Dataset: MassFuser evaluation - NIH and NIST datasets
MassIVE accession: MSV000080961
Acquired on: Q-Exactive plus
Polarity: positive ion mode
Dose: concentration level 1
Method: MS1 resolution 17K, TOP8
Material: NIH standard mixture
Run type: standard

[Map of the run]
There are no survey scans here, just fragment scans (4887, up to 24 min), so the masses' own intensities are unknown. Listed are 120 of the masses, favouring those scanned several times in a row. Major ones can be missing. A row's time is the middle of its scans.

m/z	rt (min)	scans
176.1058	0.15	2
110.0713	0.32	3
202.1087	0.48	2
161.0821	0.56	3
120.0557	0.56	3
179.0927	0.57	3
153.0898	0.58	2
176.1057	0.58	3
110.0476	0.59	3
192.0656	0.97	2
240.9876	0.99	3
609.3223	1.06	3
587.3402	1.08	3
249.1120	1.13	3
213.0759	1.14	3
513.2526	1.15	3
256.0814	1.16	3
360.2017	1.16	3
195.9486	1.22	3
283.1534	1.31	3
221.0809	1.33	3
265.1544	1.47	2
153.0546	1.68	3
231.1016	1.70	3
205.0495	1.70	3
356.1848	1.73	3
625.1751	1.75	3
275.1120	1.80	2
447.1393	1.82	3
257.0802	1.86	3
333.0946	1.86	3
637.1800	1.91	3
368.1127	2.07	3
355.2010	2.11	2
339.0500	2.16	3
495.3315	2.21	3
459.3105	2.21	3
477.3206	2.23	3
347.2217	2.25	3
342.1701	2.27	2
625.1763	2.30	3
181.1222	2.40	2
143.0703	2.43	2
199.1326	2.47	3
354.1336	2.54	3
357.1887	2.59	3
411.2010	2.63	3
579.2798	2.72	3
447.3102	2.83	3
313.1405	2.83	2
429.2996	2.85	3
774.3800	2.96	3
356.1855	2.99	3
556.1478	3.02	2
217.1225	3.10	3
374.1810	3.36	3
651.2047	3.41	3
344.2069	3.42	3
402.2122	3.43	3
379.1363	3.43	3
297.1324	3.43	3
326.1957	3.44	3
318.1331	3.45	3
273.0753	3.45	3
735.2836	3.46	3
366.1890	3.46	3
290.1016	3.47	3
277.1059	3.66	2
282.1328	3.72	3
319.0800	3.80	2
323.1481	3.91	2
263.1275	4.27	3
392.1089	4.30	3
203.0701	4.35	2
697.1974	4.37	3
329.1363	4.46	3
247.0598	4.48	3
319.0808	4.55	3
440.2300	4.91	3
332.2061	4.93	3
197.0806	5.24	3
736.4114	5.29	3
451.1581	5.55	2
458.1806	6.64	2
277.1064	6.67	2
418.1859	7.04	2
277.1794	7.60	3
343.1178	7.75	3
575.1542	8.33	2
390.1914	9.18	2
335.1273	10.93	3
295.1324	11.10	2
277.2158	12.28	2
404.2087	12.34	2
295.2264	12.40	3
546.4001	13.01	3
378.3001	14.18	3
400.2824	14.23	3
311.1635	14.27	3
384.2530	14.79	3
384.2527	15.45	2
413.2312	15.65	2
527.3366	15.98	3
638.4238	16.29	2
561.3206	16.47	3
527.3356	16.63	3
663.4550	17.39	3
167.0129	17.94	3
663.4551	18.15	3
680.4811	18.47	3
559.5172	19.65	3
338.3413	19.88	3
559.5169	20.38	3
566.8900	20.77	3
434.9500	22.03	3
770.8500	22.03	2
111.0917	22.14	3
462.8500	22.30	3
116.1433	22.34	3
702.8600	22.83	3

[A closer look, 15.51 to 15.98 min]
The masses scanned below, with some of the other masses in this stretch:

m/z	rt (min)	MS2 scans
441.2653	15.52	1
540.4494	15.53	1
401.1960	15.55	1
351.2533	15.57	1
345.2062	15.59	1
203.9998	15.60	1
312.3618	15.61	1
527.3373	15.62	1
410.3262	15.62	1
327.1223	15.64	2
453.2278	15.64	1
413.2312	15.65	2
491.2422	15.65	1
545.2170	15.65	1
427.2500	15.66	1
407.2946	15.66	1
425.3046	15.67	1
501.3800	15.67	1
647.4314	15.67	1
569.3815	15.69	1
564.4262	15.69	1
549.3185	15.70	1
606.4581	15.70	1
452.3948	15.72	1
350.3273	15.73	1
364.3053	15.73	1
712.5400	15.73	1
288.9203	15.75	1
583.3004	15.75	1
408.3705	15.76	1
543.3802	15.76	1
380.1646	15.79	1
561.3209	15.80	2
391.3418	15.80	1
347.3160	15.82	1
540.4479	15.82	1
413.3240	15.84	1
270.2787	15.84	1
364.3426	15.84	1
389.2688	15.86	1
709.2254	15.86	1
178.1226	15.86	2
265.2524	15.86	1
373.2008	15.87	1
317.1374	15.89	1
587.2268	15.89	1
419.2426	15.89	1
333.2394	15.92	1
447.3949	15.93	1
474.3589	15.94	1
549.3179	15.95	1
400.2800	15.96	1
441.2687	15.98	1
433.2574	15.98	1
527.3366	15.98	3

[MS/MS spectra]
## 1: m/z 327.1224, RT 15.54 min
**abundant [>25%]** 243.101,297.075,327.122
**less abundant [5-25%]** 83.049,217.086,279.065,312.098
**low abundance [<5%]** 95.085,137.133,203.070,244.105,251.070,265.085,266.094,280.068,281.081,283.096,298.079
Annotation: Tentative composition C19H19O5+. Confidence 0.62.
Peaks:
327.122: precursor
312.098: C18H16O5+•
297.075: C17H13O5+
283.096: C17H15O4+
281.081: C17H13O4+
279.065: C17H11O4+
265.085: C17H13O3+
251.070: C16H11O3+
243.101: C15H15O3+
217.086: C13H13O3+
203.070: C12H11O3+
95.085: C7H11+
83.049: C5H7O+

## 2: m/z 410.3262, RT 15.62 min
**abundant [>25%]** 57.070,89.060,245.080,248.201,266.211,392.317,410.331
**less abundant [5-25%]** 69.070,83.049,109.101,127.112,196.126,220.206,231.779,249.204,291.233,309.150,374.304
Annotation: The ion is C24H44NO4+. Confidence 0.96.
Peaks:
410.331: precursor
392.317: C24H42NO3+
374.304: C24H40NO2+
291.233: C19H31O2+
266.211: C16H28NO2+
248.201: C16H26NO+
220.206: C15H26N+
127.112: C8H15O+
109.101: C8H13+
83.049: C5H7O+
69.070: C5H9+
57.070: C4H9+

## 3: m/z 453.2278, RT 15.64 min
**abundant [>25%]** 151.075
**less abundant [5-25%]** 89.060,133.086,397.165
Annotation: Ranked ion formulas (unconfirmed): C27H33O6+, score 0.82. Under C27H33O6+: fragment formulas: 397.165 C23H25O6+, 151.075 C9H11O2+. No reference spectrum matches.

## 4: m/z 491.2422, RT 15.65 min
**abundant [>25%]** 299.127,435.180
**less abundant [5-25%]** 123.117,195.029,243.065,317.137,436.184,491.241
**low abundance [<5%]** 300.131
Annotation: C30H35O6+; most likely C30H34O6 as [M+H]+. No structure assigned. Confidence 0.91.
Peaks:
491.241: precursor
435.180: C26H27O6+
317.137: C18H21O5+
299.127: C18H19O4+
243.065: C14H11O4+
195.029: C9H7O5+
123.117: C9H15+

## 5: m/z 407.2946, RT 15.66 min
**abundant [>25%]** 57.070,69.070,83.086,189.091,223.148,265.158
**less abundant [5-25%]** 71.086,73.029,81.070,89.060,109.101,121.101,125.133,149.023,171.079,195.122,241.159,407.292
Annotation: Tentative composition C28H39O2+. This ion alone may not settle the call. Confidence 0.88.
Peaks:
407.292: precursor
265.158: C19H21O+
241.159: C17H21O+
223.148: C17H19+
189.091: C12H13O2+
125.133: C9H17+
121.101: C9H13+
109.101: C8H13+
83.086: C6H11+
81.070: C6H9+
73.029: C3H5O2+
71.086: C5H11+
69.070: C5H9+
57.070: C4H9+

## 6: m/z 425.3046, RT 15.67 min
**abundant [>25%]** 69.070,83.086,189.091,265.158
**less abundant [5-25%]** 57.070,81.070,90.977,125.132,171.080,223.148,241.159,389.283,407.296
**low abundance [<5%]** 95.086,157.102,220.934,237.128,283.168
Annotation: The ion is C28H41O3+. Confidence 0.92.
Peaks:
407.296: C28H39O2+
389.283: C28H37O+
283.168: C19H23O2+
265.158: C19H21O+
241.159: C17H21O+
237.128: C17H17O+
223.148: C17H19+
189.091: C12H13O2+
171.080: C12H11O+
157.102: C12H13+
125.132: C9H17+
95.086: C7H11+
83.086: C6H11+
81.070: C6H9+
69.070: C5H9+
57.070: C4H9+

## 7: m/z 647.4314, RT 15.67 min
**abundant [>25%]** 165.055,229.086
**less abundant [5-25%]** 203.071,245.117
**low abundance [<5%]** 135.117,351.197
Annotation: Ranked ion formulas (unconfirmed): C41H59O6+, score 0.59. If right, neutral C41H58O6, [M+H]+. Under C41H59O6+: assigned product ions: 351.197 C23H27O3+, 245.117 C15H17O3+, 229.086 C14H13O3+, 203.071 C12H11O3+, 165.055 C9H9O3+, 135.117 C10H15+. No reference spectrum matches.

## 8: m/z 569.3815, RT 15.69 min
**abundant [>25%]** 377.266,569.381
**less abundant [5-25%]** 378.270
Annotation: The ion is C33H54NaO6+. This ion alone may not settle the call. Confidence 0.91.
Peaks:
569.381: precursor
377.266: C21H38NaO4+

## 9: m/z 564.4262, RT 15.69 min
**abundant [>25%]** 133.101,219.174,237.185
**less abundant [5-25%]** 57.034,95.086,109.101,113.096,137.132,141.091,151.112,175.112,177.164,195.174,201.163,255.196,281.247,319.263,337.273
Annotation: The ion is C33H58NO6+. Confidence 0.93.
Peaks:
337.273: C21H37O3+
319.263: C21H35O2+
281.247: C18H33O2+
255.196: C15H27O3+
237.185: C15H25O2+
219.174: C15H23O+
201.163: C15H21+
195.174: C13H23O+
177.164: C13H21+
175.112: C12H15O+
151.112: C10H15O+
141.091: C8H13O2+
137.132: C10H17+
133.101: C10H13+
113.096: C7H13O+
109.101: C8H13+
95.086: C7H11+
57.034: C3H5O+

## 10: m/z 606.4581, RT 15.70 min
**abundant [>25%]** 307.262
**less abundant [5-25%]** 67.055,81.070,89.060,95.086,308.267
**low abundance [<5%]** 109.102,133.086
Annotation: C32H64NO9+; most likely C32H60O9 as [M+NH4]+. No structure assigned. Confidence 0.87. Likely class: Fatty Acyls.
Peaks:
307.262: C20H35O2+
109.102: C8H13+
95.086: C7H11+
81.070: C6H9+
67.055: C5H7+
Chance of each structure for C32H60O9 [M+NH4]+:
0.18 CCCCCC=CCC=CCCCCCCCC(=O)OCCOCCOCCOCCOCCOCCOCCO (in silico)
0.82 none of these

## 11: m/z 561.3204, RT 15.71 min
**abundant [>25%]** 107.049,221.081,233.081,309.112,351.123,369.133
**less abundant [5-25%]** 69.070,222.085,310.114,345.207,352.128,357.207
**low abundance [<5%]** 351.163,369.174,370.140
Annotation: C35H45O6+; most likely C35H44O6 as [M+H]+. No structure assigned. Confidence 0.99.
Peaks:
369.133: C21H21O6+
357.207: C22H29O4+
351.123: C21H19O5+
345.207: C21H29O4+
309.112: C19H17O4+
233.081: C13H13O4+
221.081: C12H13O4+
107.049: C7H7O+
69.070: C5H9+
Chance of each structure for C35H44O6 [M+H]+:
0.29 Brasiliensophyllic acid b, C=C(C)C1CC(CC2(CC=C(C)C)C(=O)C3=C(OC(C)C(C)C3=O)C(C(CC(=O)O)c3ccccc3)=C2O)C1(C)C
0.22 C=C(C)C(CC=C(C)C)CC1(CC=C(C)C)C(=O)C(C(CC(=O)O)c2ccccc2)=C(O)C2=C1OC(C)C(C)C2=O
0.49 none of these

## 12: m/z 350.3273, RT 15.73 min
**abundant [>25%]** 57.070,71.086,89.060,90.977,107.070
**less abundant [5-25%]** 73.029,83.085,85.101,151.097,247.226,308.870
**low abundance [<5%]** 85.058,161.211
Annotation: [M+NH4]+ of C19H40O4; a weak lead is 2-[2-(2-tridecoxyethoxy)ethoxy]ethanol, CCCCCCCCCCCCCOCCOCCOCCO or something close to it. Confidence 0.59. Likely class: Organooxygen compounds.
Peaks:
247.226: C14H31O3+
151.097: C6H15O4+
107.070: C4H11O3+
85.101: C6H13+
83.085: C6H11+
73.029: C3H5O2+
71.086: C5H11+
57.070: C4H9+

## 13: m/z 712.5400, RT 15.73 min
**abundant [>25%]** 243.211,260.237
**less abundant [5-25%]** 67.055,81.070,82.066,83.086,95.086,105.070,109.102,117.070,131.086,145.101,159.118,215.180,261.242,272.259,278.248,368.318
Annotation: A weak lead: HexCer 34:3;O3, C40H73NO9, [M+H]+. Confidence 0.59.
Peaks:
368.318: C22H42NO3+
278.248: C18H32NO+
272.259: C16H34NO2+
260.237: C18H30N+
243.211: C18H27+
215.180: C16H23+
159.118: C12H15+
145.101: C11H13+
131.086: C10H11+
117.070: C9H9+
109.102: C8H13+
105.070: C8H9+
95.086: C7H11+
83.086: C6H11+
82.066: C5H8N+
81.070: C6H9+
67.055: C5H7+

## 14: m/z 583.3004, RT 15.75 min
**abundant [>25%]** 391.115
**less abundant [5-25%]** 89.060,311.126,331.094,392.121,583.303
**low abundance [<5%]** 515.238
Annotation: C35H44NaO6+; most likely C35H44O6 as [M+Na]+. No structure assigned. Confidence 0.92.
Peaks:
583.303: precursor
515.238: C30H36NaO6+
391.115: C21H20NaO6+
331.094: C19H16NaO4+

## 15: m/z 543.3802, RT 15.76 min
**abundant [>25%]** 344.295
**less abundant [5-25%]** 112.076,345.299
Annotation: Fragments with one fitting formula: 112.076 C6H10NO+. Ranked ion formulas (unconfirmed): C32H51N2O5+, score 0.24. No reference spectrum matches.

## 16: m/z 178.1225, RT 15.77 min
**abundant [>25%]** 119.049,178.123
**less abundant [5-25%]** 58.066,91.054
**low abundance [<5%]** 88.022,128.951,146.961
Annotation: The ion is C11H16NO+. Confidence 1.00. Likely class: Benzene and substituted derivatives.
Peaks:
178.123: precursor
119.049: C8H7O+
91.054: C7H7+
58.066: C3H8N+
Chance of each structure for C11H16NO [M]+:
0.34 (3-formylphenyl)methyl-trimethylazanium, C[N+](C)(C)Cc1cccc(C=O)c1
0.27 (2-formylphenyl)methyl-trimethylazanium, C[N+](C)(C)Cc1ccccc1C=O
0.16 trimethyl(phenacyl)azanium, C[N+](C)(C)CC(=O)c1ccccc1
0.04 (4-formylphenyl)methyl-trimethylazanium, C[N+](C)(C)Cc1ccc(C=O)cc1
0.19 none of these

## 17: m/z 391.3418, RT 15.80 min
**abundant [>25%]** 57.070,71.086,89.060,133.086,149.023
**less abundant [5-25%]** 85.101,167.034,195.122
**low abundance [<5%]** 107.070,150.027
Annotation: Tentative composition C22H47O5+. Confidence 0.72.
Peaks:
195.122: C8H19O5+
107.070: C4H11O3+
85.101: C6H13+
71.086: C5H11+
57.070: C4H9+

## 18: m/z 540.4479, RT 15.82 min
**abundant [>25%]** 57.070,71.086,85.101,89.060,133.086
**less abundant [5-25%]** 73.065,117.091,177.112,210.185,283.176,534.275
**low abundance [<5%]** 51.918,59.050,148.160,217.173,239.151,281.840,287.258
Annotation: C28H62NO8+; most likely C28H58O8 as [M+NH4]+. No structure assigned. Confidence 0.95. Likely class: Organooxygen compounds.
Peaks:
287.258: C17H35O3+
283.176: C12H27O7+
210.185: C13H24NO+
117.091: C6H13O2+
85.101: C6H13+
73.065: C4H9O+
71.086: C5H11+
59.050: C3H7O+
57.070: C4H9+
Chance of each structure for C28H58O8 [M+NH4]+:
0.48 CCCCCCCCCCCCCCOCCOCCOCCOCCOCCOCCOCCO
0.52 none of these

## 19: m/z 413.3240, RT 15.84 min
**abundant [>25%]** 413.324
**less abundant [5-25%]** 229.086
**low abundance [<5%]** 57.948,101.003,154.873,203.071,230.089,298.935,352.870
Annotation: Tentative composition C22H46NaO5+. This ion alone may not settle the call.

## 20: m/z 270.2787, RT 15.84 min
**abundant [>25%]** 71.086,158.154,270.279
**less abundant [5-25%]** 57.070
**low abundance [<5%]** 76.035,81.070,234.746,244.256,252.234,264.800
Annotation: C17H36NO+; most likely C17H35NO as [M+H]+. No structure assigned. Confidence 0.97.
Peaks:
270.279: precursor
158.154: C9H20NO+
81.070: C6H9+
71.086: C5H11+
57.070: C4H9+
Chance of each structure for C17H35NO [M+H]+:
0.28 N,N-bis(2-ethylhexyl)formamide, CCCCC(CC)CN(C=O)CC(CC)CCCC
0.06 N,N-dioctylformamide, CCCCCCCCN(C=O)CCCCCCCC
0.04 N-octylnonanamide, CCCCCCCCNC(=O)CCCCCCCC
0.62 none of these

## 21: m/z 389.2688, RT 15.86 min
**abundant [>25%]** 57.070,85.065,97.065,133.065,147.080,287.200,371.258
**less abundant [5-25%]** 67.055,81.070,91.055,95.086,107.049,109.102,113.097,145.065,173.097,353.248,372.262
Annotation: The ion is C24H37O4+. Confidence 0.97.
Peaks:
371.258: C24H35O3+
353.248: C24H33O2+
287.200: C19H27O2+
173.097: C12H13O+
147.080: C10H11O+
145.065: C10H9O+
133.065: C9H9O+
113.097: C7H13O+
109.102: C8H13+
107.049: C7H7O+
97.065: C6H9O+
95.086: C7H11+
91.055: C7H7+
85.065: C5H9O+
81.070: C6H9+
67.055: C5H7+
57.070: C4H9+

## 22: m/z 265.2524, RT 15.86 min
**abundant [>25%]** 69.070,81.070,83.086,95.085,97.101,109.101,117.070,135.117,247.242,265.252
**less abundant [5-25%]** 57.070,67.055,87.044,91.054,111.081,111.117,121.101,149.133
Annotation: The ion is C18H33O+. Confidence 1.00. Likely class: Fatty Acyls.
Peaks:
265.252: precursor
247.242: C18H31+
149.133: C11H17+
135.117: C10H15+
121.101: C9H13+
111.117: C8H15+
111.081: C7H11O+
109.101: C8H13+
97.101: C7H13+
95.085: C7H11+
91.054: C7H7+
83.086: C6H11+
81.070: C6H9+
69.070: C5H9+
67.055: C5H7+
57.070: C4H9+

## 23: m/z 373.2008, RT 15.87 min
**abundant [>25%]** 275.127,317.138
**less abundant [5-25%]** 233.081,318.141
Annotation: C22H29O5+; most likely C22H28O5 as [M+H]+. No structure assigned. Confidence 1.00.
Peaks:
317.138: C18H21O5+
275.127: C16H19O4+
233.081: C13H13O4+
Chance of each structure for C22H28O5 [M+H]+:
0.20 Mammea B/BA, CCCc1cc(=O)oc2c(C(=O)CC(C)C)c(O)c(CC=C(C)C)c(O)c12
0.09 Dihydrocostatolide, CCCc1cc(=O)oc2c3c(c4c(c12)OC(C)(C)CC4)OC(C)C(C)C3O
0.08 Isomammein, CCCc1cc(=O)oc2c(CC=C(C)C)c(O)c(C(=O)CC(C)C)c(O)c12
0.04 CCCC1CC(=O)Oc2c(CC=C(C)C)c(O)c3c(c21)OC(C)C(C)C3=O
0.59 none of these

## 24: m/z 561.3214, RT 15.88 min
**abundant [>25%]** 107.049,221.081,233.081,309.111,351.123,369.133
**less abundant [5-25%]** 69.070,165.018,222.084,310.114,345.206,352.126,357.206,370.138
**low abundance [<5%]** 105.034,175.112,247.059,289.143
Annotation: C35H45O6+; most likely C35H44O6 as [M+H]+. No structure assigned. Confidence 0.99. Likely class: Phenylpropanoic acids.
Peaks:
369.133: C21H21O6+
357.206: C22H29O4+
351.123: C21H19O5+
345.206: C21H29O4+
309.111: C19H17O4+
289.143: C17H21O4+
247.059: C13H11O5+
233.081: C13H13O4+
221.081: C12H13O4+
175.112: C12H15O+
165.018: C8H5O4+
107.049: C7H7O+
105.034: C7H5O+
69.070: C5H9+
Chance of each structure for C35H44O6 [M+H]+:
0.29 Brasiliensophyllic acid b, C=C(C)C1CC(CC2(CC=C(C)C)C(=O)C3=C(OC(C)C(C)C3=O)C(C(CC(=O)O)c3ccccc3)=C2O)C1(C)C
0.22 C=C(C)C(CC=C(C)C)CC1(CC=C(C)C)C(=O)C(C(CC(=O)O)c2ccccc2)=C(O)C2=C1OC(C)C(C)C2=O
0.49 none of these

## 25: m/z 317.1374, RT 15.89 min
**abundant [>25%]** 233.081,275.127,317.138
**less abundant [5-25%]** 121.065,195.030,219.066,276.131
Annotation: C18H21O5+; most likely C18H20O5 as [M+H]+. No structure assigned. Confidence 0.93.
Peaks:
317.138: precursor
275.127: C16H19O4+
233.081: C13H13O4+
219.066: C12H11O4+
195.030: C9H7O5+
121.065: C8H9O+

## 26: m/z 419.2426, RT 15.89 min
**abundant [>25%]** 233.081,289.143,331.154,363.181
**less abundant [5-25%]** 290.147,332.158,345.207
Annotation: C24H35O6+; most likely C24H34O6 as [M+H]+. No structure assigned. Confidence 0.92. Likely class: Benzopyrans.
Peaks:
363.181: C20H27O6+
345.207: C21H29O4+
331.154: C19H23O5+
289.143: C17H21O4+
233.081: C13H13O4+

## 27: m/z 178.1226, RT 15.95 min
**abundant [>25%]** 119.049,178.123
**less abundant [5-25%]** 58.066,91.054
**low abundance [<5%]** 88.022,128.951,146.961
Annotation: The ion is C11H16NO+. Confidence 1.00. Likely class: Benzene and substituted derivatives.
Peaks:
178.123: precursor
119.049: C8H7O+
91.054: C7H7+
58.066: C3H8N+
Chance of each structure for C11H16NO [M]+:
0.34 (3-formylphenyl)methyl-trimethylazanium, C[N+](C)(C)Cc1cccc(C=O)c1
0.27 (2-formylphenyl)methyl-trimethylazanium, C[N+](C)(C)Cc1ccccc1C=O
0.16 trimethyl(phenacyl)azanium, C[N+](C)(C)CC(=O)c1ccccc1
0.04 (4-formylphenyl)methyl-trimethylazanium, C[N+](C)(C)Cc1ccc(C=O)cc1
0.19 none of these

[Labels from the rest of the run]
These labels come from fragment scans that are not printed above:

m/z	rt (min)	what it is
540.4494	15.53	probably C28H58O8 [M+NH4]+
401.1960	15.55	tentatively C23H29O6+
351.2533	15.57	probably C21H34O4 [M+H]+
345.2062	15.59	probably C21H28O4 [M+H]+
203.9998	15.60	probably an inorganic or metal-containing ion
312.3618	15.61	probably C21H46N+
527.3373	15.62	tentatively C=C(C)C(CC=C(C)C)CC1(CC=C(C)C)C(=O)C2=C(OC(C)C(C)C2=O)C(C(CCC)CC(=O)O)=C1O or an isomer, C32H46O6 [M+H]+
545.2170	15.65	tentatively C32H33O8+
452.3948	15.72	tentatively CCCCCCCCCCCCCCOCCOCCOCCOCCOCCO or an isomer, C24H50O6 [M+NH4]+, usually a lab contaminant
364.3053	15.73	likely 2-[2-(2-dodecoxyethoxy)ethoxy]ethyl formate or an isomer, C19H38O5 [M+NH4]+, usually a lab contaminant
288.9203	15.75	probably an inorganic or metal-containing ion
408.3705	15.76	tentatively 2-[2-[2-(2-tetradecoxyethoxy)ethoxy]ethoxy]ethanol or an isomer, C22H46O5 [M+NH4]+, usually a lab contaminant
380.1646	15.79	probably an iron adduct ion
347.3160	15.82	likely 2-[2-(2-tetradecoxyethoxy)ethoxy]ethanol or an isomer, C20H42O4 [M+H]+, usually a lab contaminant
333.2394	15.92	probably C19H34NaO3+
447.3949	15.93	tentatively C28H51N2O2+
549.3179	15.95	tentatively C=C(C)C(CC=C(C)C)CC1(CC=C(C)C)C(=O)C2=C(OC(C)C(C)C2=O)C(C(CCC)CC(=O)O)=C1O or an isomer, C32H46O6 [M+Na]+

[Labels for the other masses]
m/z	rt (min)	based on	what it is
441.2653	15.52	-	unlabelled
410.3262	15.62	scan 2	C24H44NO4+
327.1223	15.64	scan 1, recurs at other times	tentatively C19H19O5+ (perhaps background, or a peak's tail)
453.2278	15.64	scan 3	unlabelled
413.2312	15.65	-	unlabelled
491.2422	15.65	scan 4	probably C30H34O6 [M+H]+
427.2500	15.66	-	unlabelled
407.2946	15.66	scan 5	tentatively C28H39O2+
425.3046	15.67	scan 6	C28H41O3+
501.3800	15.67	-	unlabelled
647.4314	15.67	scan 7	unlabelled
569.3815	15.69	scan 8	probably C33H54NaO6+
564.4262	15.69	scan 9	C33H58NO6+
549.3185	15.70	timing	probably [M+Na]+ of the molecule that gives 527.3373 (C32H46O6)
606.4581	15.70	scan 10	probably C32H60O9 [M+NH4]+
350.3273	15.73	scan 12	tentatively 2-[2-(2-tridecoxyethoxy)ethoxy]ethanol or an isomer, C19H40O4 [M+NH4]+, usually a lab contaminant
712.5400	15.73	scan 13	tentatively HexCer 34:3;O3, C40H73NO9 [M+H]+
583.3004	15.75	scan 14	probably C35H44O6 [M+Na]+
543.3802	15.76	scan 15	unlabelled
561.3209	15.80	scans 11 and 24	probably C35H44O6 [M+H]+
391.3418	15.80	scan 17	tentatively C22H47O5+
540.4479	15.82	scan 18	probably C28H58O8 [M+NH4]+
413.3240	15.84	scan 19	tentatively C22H46NaO5+
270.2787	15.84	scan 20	probably C17H35NO [M+H]+
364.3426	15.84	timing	probably [M+NH4]+ of the molecule that gives 347.3160 (likely 2-[2-(2-tetradecoxyethoxy)ethoxy]ethanol or an isomer), usually a lab contaminant
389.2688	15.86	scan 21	C24H37O4+
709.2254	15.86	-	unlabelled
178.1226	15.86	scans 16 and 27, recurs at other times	C11H16NO+ (perhaps background, or a peak's tail)
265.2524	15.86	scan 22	C18H33O+
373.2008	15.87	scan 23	probably C22H28O5 [M+H]+
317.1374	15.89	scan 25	probably C18H20O5 [M+H]+
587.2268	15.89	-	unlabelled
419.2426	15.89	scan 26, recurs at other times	probably C24H34O6 [M+H]+ (perhaps background, or a peak's tail)
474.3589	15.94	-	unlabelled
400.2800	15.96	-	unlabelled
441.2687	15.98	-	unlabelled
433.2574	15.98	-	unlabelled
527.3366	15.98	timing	probably [M+H]+ of the molecule that gives 549.3179 (C32H46O6)

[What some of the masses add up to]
- At 15.62 min, 2 masses probably come from one molecule, tentatively C=C(C)C(CC=C(C)C)CC1(CC=C(C)C)C(=O)C2=C(OC(C)C(C)C2=O)C(C(CCC)CC(=O)O)=C1O or an isomer (C32H46O6): 527.3373 [M+H]+ and 549.3185 [M+Na]+.
- At 15.82 min, 2 masses probably come from one molecule, likely 2-[2-(2-tetradecoxyethoxy)ethoxy]ethanol or an isomer (C20H42O4), usually a lab contaminant: 347.3160 [M+H]+ and 364.3426 [M+NH4]+.
- At 15.95 min, 2 masses probably come from one molecule, tentatively C=C(C)C(CC=C(C)C)CC1(CC=C(C)C)C(=O)C2=C(OC(C)C(C)C2=O)C(C(CCC)CC(=O)O)=C1O or an isomer (C32H46O6): 549.3179 [M+Na]+ and 527.3366 [M+H]+.